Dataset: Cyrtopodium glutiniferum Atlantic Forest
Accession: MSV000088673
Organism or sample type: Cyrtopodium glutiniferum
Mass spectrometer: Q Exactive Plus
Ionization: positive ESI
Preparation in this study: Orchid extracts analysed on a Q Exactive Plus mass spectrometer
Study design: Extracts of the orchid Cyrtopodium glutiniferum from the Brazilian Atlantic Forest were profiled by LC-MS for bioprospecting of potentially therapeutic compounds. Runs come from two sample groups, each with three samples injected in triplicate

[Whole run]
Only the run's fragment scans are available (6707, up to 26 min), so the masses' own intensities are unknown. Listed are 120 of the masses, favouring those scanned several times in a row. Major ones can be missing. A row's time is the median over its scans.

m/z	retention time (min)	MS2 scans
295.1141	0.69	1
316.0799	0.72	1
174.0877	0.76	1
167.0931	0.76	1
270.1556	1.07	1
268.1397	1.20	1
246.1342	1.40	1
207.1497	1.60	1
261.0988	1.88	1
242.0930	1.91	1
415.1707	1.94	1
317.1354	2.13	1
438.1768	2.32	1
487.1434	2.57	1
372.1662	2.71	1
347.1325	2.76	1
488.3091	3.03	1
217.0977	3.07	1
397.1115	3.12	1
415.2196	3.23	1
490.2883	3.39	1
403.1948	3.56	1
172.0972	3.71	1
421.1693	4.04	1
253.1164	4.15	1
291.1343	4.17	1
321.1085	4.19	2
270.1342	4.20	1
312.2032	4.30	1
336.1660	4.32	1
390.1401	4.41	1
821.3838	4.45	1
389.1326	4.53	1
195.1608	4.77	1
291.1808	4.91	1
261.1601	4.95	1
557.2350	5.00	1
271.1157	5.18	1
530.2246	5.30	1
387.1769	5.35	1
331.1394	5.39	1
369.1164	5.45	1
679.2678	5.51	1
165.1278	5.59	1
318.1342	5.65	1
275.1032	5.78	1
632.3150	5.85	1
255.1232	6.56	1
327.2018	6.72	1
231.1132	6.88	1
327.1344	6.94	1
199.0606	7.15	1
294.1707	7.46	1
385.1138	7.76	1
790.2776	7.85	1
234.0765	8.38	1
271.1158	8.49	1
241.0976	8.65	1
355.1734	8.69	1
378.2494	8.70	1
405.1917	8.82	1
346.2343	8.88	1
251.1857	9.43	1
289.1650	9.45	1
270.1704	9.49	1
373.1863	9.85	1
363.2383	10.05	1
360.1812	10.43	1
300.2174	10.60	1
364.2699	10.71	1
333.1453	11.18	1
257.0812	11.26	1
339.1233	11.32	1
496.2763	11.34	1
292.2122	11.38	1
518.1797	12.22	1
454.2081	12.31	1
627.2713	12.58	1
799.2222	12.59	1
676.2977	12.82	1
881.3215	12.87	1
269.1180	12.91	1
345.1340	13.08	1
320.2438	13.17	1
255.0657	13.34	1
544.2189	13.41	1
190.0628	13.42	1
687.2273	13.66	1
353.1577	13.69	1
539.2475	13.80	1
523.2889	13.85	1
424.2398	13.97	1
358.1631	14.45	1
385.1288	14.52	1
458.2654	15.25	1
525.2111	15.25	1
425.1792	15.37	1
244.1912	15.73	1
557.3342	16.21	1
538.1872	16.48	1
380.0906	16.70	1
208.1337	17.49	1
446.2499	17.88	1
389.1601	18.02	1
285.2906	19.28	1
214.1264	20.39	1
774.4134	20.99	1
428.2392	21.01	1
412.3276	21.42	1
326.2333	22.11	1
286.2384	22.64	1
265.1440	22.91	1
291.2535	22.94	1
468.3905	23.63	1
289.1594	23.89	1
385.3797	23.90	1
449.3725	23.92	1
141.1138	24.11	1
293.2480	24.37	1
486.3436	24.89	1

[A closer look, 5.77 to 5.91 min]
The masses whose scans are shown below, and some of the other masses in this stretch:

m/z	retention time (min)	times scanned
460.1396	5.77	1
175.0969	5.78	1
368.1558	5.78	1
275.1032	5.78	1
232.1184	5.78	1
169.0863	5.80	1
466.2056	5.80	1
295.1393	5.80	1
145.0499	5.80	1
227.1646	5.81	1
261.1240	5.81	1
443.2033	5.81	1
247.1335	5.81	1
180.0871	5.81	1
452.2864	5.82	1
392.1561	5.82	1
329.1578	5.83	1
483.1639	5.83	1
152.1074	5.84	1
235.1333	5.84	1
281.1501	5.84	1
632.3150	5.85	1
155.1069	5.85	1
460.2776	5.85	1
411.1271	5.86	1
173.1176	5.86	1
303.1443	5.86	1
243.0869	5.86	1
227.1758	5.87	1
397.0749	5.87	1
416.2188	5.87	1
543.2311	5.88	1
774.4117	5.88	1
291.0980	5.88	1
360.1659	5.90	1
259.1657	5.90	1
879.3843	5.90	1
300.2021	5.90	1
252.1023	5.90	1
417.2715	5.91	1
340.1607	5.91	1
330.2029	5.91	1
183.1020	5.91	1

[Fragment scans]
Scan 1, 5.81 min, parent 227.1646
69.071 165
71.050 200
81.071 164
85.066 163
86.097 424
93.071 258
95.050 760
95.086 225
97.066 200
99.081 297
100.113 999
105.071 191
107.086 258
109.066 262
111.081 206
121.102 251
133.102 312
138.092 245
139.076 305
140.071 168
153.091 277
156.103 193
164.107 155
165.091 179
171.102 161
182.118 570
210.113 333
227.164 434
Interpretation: Mass differences fit C4H8 to 171.102. Low-mass fragments fit 156.103 C8H14NO2+, 139.076 C8H11O2+, 121.102 C9H13+, 111.081 C7H11O+, 109.066 C7H9O+, 107.086 C8H11+, 99.081 C6H11O+, 97.066 C6H9O+, 95.086 C7H11+, 95.050 C6H7O+, 93.071 C7H9+, 85.066 C5H9O+, 81.071 C6H9+, 69.071 C5H9+. No formula scored well. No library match.

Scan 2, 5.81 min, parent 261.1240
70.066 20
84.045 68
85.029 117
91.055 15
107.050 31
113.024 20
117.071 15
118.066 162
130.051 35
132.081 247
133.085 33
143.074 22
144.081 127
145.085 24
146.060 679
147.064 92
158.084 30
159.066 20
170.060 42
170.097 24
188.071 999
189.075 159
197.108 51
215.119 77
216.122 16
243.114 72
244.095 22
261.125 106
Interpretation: [M+H]+ of C14H16N2O3; a weak lead is 3-(1H-indol-3-yl)-2-(2-oxopropylamino)propanoic acid, CC(=O)CNC(Cc1c[nH]c2ccccc12)C(=O)O or something close to it. Class: Indoles and derivatives.
Chance of each structure for C14H16N2O3 [M+H]+: 44% 3-(1H-indol-3-yl)-2-(2-oxopropylamino)propanoic acid, CC(=O)CNC(Cc1c[nH]c2ccccc12)C(=O)O | 4% CC(C=O)NC(Cc1c[nH]c2ccccc12)C(=O)O | 52% none of these
Annotated peaks: 84.045 C4H6NO+ | 85.029 C4H5O2+ | 118.066 C8H8N+ | 132.081 C9H10N+ | 144.081 C10H10N+ | 146.060 C9H8NO+ | 170.060 C11H8NO+ | 188.071 C11H10NO2+ | 197.108 C13H13N2+ | 215.119 C13H15N2O+ | 243.114 C14H15N2O2+ | 261.125 C14H17N2O3+ precursor

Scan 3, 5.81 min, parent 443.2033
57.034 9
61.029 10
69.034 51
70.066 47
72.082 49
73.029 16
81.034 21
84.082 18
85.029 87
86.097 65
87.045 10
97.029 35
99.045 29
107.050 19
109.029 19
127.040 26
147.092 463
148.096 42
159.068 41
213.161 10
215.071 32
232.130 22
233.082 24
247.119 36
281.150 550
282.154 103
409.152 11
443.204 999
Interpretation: Best ion formula, uncertain: C20H31N2O9+.
Annotated peaks: 69.034 C4H5O+ | 70.066 C4H8N+ | 72.082 C4H10N+ | 85.029 C4H5O2+ | 86.097 C5H12N+ | 97.029 C5H5O2+ | 99.045 C5H7O2+ | 127.040 C6H7O3+ | 147.092 C9H11N2+ | 215.071 C13H11O3+ | 233.082 C13H13O4+ | 247.119 C11H19O6+ | 281.150 C14H21N2O4+ | 443.204 C20H31N2O9+ precursor

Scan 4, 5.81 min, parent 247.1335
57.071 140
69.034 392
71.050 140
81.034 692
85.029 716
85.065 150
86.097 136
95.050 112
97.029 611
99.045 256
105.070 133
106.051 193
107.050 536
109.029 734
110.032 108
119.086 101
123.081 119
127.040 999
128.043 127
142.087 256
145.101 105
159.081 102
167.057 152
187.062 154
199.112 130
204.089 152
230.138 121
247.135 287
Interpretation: Formula only (level 4): ion C15H19O3+; adduct uncertain.
Annotated peaks: 57.071 C4H9+ | 69.034 C4H5O+ | 71.050 C4H7O+ | 81.034 C5H5O+ | 85.029 C4H5O2+ | 85.065 C5H9O+ | 95.050 C6H7O+ | 97.029 C5H5O2+ | 99.045 C5H7O2+ | 105.070 C8H9+ | 107.050 C7H7O+ | 109.029 C6H5O2+ | 119.086 C9H11+ | 123.081 C8H11O+ | 127.040 C6H7O3+ | 145.101 C11H13+ | 159.081 C11H11O+ | 199.112 C14H15O+ | 247.135 C15H19O3+ precursor

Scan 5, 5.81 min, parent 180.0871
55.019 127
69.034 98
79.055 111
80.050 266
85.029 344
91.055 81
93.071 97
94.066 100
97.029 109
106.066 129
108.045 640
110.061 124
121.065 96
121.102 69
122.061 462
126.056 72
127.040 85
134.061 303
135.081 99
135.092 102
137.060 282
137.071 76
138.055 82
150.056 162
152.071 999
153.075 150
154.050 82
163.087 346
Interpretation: Best ion formula, uncertain: C6H14NO5+. Much of the strong signal is not assigned to this ion.

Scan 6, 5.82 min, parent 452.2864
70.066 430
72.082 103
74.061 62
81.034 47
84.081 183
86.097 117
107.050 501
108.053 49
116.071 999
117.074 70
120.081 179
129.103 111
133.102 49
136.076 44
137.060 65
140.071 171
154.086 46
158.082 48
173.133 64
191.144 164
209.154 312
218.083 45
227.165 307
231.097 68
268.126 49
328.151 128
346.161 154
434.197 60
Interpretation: Low-mass fragments fit 173.133 C13H17+, 140.071 C7H10NO2+, 129.103 C6H13N2O+, 120.081 C8H10N+, 116.071 C5H10NO2+, 107.050 C7H7O+, 86.097 C5H12N+, 84.081 C5H10N+, 74.061 C3H8NO+, 72.082 C4H10N+. No formula scored well. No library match.

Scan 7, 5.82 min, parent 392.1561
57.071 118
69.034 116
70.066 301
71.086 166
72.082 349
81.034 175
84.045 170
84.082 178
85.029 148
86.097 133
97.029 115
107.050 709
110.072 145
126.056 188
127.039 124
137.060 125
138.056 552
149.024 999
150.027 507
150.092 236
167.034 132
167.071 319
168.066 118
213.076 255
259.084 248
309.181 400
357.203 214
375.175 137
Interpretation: Ion C16H26NO10+, likely [M+H]+ of C16H25NO10; structure open.
Annotated peaks: 57.071 C4H9+ | 69.034 C4H5O+ | 70.066 C4H8N+ | 71.086 C5H11+ | 72.082 C4H10N+ | 81.034 C5H5O+ | 84.045 C4H6NO+ | 84.082 C5H10N+ | 85.029 C4H5O2+ | 86.097 C5H12N+ | 97.029 C5H5O2+ | 107.050 C7H7O+ | 126.056 C6H8NO2+ | 127.039 C6H7O3+ | 137.060 C8H9O2+ | 138.056 C7H8NO2+ | 149.024 C8H5O3+ | 150.092 C9H12NO+ | 167.034 C8H7O4+ | 167.071 C9H11O3+ | 168.066 C8H10NO3+ | 213.076 C10H13O5+

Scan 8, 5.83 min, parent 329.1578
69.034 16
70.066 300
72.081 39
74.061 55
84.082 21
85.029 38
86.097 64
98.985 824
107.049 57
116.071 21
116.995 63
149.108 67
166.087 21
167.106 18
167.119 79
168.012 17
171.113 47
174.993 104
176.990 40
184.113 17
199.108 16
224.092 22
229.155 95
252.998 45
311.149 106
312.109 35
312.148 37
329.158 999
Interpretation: Best ion formula, uncertain: C12H21N6O5+. The call may need more than this one scan.

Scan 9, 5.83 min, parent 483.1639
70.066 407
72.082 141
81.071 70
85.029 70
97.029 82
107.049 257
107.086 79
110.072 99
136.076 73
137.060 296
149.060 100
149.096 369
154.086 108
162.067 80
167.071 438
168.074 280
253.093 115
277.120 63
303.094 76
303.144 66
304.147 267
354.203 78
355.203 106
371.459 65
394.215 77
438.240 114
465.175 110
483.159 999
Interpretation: Low-mass fragments fit 149.096 C10H13O+, 110.072 C5H8N3+, 107.086 C8H11+, 107.049 C7H7O+, 97.029 C5H5O2+, 85.029 C4H5O2+, 81.071 C6H9+, 72.082 C4H10N+. No formula scored well. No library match.

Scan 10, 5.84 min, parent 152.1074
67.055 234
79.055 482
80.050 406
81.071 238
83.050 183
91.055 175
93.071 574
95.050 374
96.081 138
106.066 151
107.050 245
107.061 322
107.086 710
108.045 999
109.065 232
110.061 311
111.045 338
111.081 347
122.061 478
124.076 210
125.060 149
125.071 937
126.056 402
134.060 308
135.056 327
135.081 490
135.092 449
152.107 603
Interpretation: Best ion formula, uncertain: C9H14NO+.
Annotated peaks: 67.055 C5H7+ | 79.055 C6H7+ | 80.050 C5H6N+ | 81.071 C6H9+ | 83.050 C5H7O+ | 91.055 C7H7+ | 93.071 C7H9+ | 95.050 C6H7O+ | 96.081 C6H10N+ | 106.066 C7H8N+ | 107.050 C7H7O+ | 107.086 C8H11+ | 108.045 C6H6NO+ | 109.065 C7H9O+ | 110.061 C6H8NO+ | 111.081 C7H11O+ | 122.061 C7H8NO+ | 124.076 C7H10NO+ | 135.081 C9H11O+ | 152.107 C9H14NO+ precursor

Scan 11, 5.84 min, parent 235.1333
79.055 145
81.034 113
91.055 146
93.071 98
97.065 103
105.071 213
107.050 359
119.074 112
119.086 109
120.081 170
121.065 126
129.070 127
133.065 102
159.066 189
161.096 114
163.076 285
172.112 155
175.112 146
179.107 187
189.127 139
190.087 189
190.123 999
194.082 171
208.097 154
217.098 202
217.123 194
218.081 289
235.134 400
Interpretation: Mass differences fit H2O to 217.123, C2H4O2 to 175.112. Low-mass fragments fit 133.065 C9H9O+, 129.070 C10H9+, 121.065 C8H9O+, 119.086 C9H11+, 107.050 C7H7O+, 105.071 C8H9+, 97.065 C6H9O+, 93.071 C7H9+, 91.055 C7H7+, 81.034 C5H5O+, 79.055 C6H7+. No formula scored well. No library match.

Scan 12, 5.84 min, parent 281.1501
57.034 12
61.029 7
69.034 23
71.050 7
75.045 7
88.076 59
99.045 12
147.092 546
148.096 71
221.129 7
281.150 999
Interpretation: Best ion formula, uncertain: C14H21N2O4+.
Annotated peaks: 69.034 C4H5O+ | 88.076 C4H10NO+ | 147.092 C9H11N2+ | 281.150 C14H21N2O4+ precursor

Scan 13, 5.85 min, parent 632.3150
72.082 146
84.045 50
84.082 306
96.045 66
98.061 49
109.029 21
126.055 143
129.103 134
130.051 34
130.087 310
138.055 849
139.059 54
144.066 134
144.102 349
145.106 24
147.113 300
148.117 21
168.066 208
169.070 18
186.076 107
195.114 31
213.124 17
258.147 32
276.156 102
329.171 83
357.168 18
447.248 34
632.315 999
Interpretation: Ion C27H46N5O12+, likely [M+H]+ of C27H45N5O12; structure open. Class: Carboxylic acids and derivatives.
Annotated peaks: 72.082 C4H10N+ | 84.045 C4H6NO+ | 84.082 C5H10N+ | 96.045 C5H6NO+ | 98.061 C5H8NO+ | 126.055 C6H8NO2+ | 129.103 C6H13N2O+ | 130.051 C5H8NO3+ | 130.087 C6H12NO2+ | 138.055 C7H8NO2+ | 144.066 C6H10NO3+ | 144.102 C7H14NO2+ | 147.113 C6H15N2O2+ | 168.066 C8H10NO3+ | 186.076 C8H12NO4+ | 276.156 C11H22N3O5+ | 632.315 C27H46N5O12+ precursor

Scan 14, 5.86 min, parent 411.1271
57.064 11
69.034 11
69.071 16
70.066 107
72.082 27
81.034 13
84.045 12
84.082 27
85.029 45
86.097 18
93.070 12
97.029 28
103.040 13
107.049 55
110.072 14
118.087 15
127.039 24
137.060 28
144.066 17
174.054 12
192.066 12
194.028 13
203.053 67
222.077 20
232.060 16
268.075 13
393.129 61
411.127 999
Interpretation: Low-mass fragments fit 127.039 C6H7O3+, 118.087 C5H12NO2+, 110.072 C5H8N3+, 107.049 C7H7O+, 103.040 C4H7O3+, 97.029 C5H5O2+, 93.070 C7H9+, 86.097 C5H12N+, 85.029 C4H5O2+, 84.082 C5H10N+, 84.045 C4H6NO+, 81.034 C5H5O+, 72.082 C4H10N+, 69.034 C4H5O+. No formula scored well. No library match.

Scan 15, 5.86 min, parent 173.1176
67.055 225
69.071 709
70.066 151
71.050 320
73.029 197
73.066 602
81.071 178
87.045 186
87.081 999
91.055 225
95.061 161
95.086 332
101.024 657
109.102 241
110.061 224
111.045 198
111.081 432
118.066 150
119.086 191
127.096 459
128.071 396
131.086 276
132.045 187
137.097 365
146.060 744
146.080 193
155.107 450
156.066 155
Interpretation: Mass differences fit H2O to 155.107, 2 H2O to 137.097, 3 H2O to 119.086, CH2O2 + H2O to 109.102. Low-mass fragments fit 128.071 C6H10NO2+, 111.081 C7H11O+, 109.102 C8H13+, 101.024 C4H5O3+, 95.086 C7H11+, 87.081 C5H11O+, 87.045 C4H7O2+, 81.071 C6H9+, 73.066 C4H9O+, 73.029 C3H5O2+, 71.050 C4H7O+, 69.071 C5H9+. No formula scored well. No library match.

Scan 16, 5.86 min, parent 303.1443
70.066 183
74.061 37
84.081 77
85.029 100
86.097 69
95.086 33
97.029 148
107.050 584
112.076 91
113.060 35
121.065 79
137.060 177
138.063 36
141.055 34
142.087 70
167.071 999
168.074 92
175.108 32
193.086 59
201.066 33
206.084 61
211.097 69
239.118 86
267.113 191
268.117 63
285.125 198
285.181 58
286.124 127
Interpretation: Low-mass fragments fit 142.087 C7H12NO2+, 121.065 C8H9O+, 112.076 C6H10NO+, 107.050 C7H7O+, 97.029 C5H5O2+, 86.097 C5H12N+, 85.029 C4H5O2+, 84.081 C5H10N+. No formula scored well. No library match.

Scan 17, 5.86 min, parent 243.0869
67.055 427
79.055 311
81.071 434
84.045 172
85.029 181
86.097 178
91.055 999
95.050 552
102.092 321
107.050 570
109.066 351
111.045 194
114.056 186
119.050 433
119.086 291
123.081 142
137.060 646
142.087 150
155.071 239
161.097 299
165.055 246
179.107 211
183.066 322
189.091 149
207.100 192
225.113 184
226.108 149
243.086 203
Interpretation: Mass differences fit C2H4O2 to 183.066, C5H8O4 to 111.045, C6H8O6 to 67.055. Low-mass fragments fit 155.071 C8H11O3+, 123.081 C8H11O+, 114.056 C5H8NO2+, 111.045 C6H7O2+, 109.066 C7H9O+, 107.050 C7H7O+, 95.050 C6H7O+, 91.055 C7H7+, 84.045 C4H6NO+, 81.071 C6H9+, 79.055 C6H7+. No formula scored well. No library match.

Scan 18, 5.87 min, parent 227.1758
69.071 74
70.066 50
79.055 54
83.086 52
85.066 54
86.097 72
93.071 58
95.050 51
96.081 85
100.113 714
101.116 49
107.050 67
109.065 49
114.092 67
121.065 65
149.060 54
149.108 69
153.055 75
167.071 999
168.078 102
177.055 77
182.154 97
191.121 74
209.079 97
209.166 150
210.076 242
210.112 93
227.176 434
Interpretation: Best ion formula, uncertain: C12H23N2O2+.

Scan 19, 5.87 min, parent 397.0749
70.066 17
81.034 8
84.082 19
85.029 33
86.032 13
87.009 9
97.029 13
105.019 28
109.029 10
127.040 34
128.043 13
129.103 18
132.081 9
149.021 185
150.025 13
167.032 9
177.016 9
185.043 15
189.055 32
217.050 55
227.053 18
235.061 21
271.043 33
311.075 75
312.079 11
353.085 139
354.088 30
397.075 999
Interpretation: Mass differences fit CO2 to 353.085, C3H2O3 to 311.075. Low-mass fragments fit 129.103 C6H13N2O+, 127.040 C6H7O3+, 109.029 C6H5O2+, 105.019 C3H5O4+, 97.029 C5H5O2+, 85.029 C4H5O2+, 84.082 C5H10N+, 70.066 C4H8N+. No formula scored well. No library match.

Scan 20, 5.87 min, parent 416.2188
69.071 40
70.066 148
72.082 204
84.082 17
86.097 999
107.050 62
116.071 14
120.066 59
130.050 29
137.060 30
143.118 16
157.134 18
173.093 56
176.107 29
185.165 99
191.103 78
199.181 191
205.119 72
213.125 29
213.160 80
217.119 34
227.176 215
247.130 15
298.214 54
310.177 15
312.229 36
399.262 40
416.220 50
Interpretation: Low-mass fragments fit 120.066 C4H10NO3+, 107.050 C7H7O+, 86.097 C5H12N+, 72.082 C4H10N+, 70.066 C4H8N+. Formula candidates: C22H30N3O5+, score 0.49. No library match.

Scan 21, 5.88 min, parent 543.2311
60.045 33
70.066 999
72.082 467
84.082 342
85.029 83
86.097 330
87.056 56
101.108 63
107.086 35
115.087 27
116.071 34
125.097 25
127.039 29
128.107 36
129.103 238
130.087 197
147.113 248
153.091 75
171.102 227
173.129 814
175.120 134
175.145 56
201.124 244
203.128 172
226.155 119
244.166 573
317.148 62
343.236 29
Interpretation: Low-mass fragments fit 173.129 C8H17N2O2+, 147.113 C6H15N2O2+, 130.087 C6H12NO2+, 129.103 C6H13N2O+, 101.108 C5H13N2+, 87.056 C3H7N2O+, 86.097 C5H12N+, 85.029 C4H5O2+, 84.082 C5H10N+, 72.082 C4H10N+, 70.066 C4H8N+. No formula scored well. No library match.

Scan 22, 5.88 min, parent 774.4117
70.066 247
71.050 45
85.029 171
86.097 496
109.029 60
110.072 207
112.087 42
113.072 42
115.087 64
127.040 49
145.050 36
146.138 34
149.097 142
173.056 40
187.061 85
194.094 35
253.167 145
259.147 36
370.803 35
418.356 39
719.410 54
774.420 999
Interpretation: Low-mass fragments fit 173.056 C6H9N2O4+, 149.097 C10H13O+, 127.040 C6H7O3+, 115.087 C5H11N2O+, 113.072 C5H9N2O+, 112.087 C5H10N3+, 110.072 C5H8N3+, 109.029 C6H5O2+, 86.097 C5H12N+, 85.029 C4H5O2+, 70.066 C4H8N+. No formula scored well. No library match.

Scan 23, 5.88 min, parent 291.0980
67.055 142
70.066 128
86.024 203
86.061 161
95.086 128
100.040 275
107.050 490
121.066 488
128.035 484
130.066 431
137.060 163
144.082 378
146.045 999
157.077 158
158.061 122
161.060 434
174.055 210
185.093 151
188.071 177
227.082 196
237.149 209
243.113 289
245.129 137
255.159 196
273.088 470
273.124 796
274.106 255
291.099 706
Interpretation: Ion C14H15N2O5+, likely [M+H]+ of C14H14N2O5; structure open.
Annotated peaks: 67.055 C5H7+ | 70.066 C4H8N+ | 86.024 C3H4NO2+ | 86.061 C4H8NO+ | 95.086 C7H11+ | 100.040 C4H6NO2+ | 107.050 C7H7O+ | 121.066 C8H9O+ | 128.035 C5H6NO3+ | 130.066 C9H8N+ | 137.060 C8H9O2+ | 144.082 C10H10N+ | 146.045 C5H8NO4+ | 157.077 C10H9N2+ | 158.061 C10H8NO+ | 161.060 C10H9O2+ | 174.055 C10H8NO2+ | 188.071 C11H10NO2+ | 273.088 C14H13N2O4+ | 291.099 C14H15N2O5+ precursor

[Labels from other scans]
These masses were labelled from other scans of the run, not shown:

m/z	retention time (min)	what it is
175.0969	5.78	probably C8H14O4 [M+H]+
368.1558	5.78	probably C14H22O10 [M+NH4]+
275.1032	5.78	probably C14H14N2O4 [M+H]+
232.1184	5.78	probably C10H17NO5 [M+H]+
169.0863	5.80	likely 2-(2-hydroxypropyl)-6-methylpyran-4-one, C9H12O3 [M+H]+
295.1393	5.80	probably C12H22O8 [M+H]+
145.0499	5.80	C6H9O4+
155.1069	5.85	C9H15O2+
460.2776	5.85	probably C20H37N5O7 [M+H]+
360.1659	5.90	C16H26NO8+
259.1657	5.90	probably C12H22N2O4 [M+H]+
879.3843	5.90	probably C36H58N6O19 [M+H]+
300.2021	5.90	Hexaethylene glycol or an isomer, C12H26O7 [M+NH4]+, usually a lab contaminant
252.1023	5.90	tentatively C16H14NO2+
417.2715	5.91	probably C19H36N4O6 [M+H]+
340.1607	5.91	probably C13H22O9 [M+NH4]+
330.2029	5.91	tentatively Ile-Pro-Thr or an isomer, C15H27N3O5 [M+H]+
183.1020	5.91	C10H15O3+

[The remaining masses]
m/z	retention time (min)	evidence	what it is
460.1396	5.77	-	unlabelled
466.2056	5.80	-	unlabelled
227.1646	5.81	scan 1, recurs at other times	unlabelled (perhaps background, or a peak's tail)
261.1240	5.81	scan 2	tentatively 3-(1H-indol-3-yl)-2-(2-oxopropylamino)propanoic acid or an isomer, C14H16N2O3 [M+H]+
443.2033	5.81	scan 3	tentatively C20H31N2O9+
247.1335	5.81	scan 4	C15H19O3+
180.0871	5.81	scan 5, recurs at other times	tentatively C6H14NO5+ (the spectrum may be mixed) (perhaps background, or a peak's tail)
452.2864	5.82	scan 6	unlabelled
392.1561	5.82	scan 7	probably C16H25NO10 [M+H]+
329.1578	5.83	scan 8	tentatively C12H21N6O5+
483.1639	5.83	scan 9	unlabelled
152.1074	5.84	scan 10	tentatively C9H14NO+
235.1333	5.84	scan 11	unlabelled
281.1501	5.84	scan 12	tentatively C14H21N2O4+
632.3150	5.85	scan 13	probably C27H45N5O12 [M+H]+
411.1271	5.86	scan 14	unlabelled
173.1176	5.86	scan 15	unlabelled
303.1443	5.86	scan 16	unlabelled
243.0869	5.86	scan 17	unlabelled
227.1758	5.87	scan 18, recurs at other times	tentatively C12H23N2O2+ (perhaps background, or a peak's tail)
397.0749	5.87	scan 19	unlabelled
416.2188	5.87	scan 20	unlabelled
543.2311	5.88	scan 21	unlabelled
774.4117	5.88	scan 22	unlabelled
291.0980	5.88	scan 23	probably C14H14N2O5 [M+H]+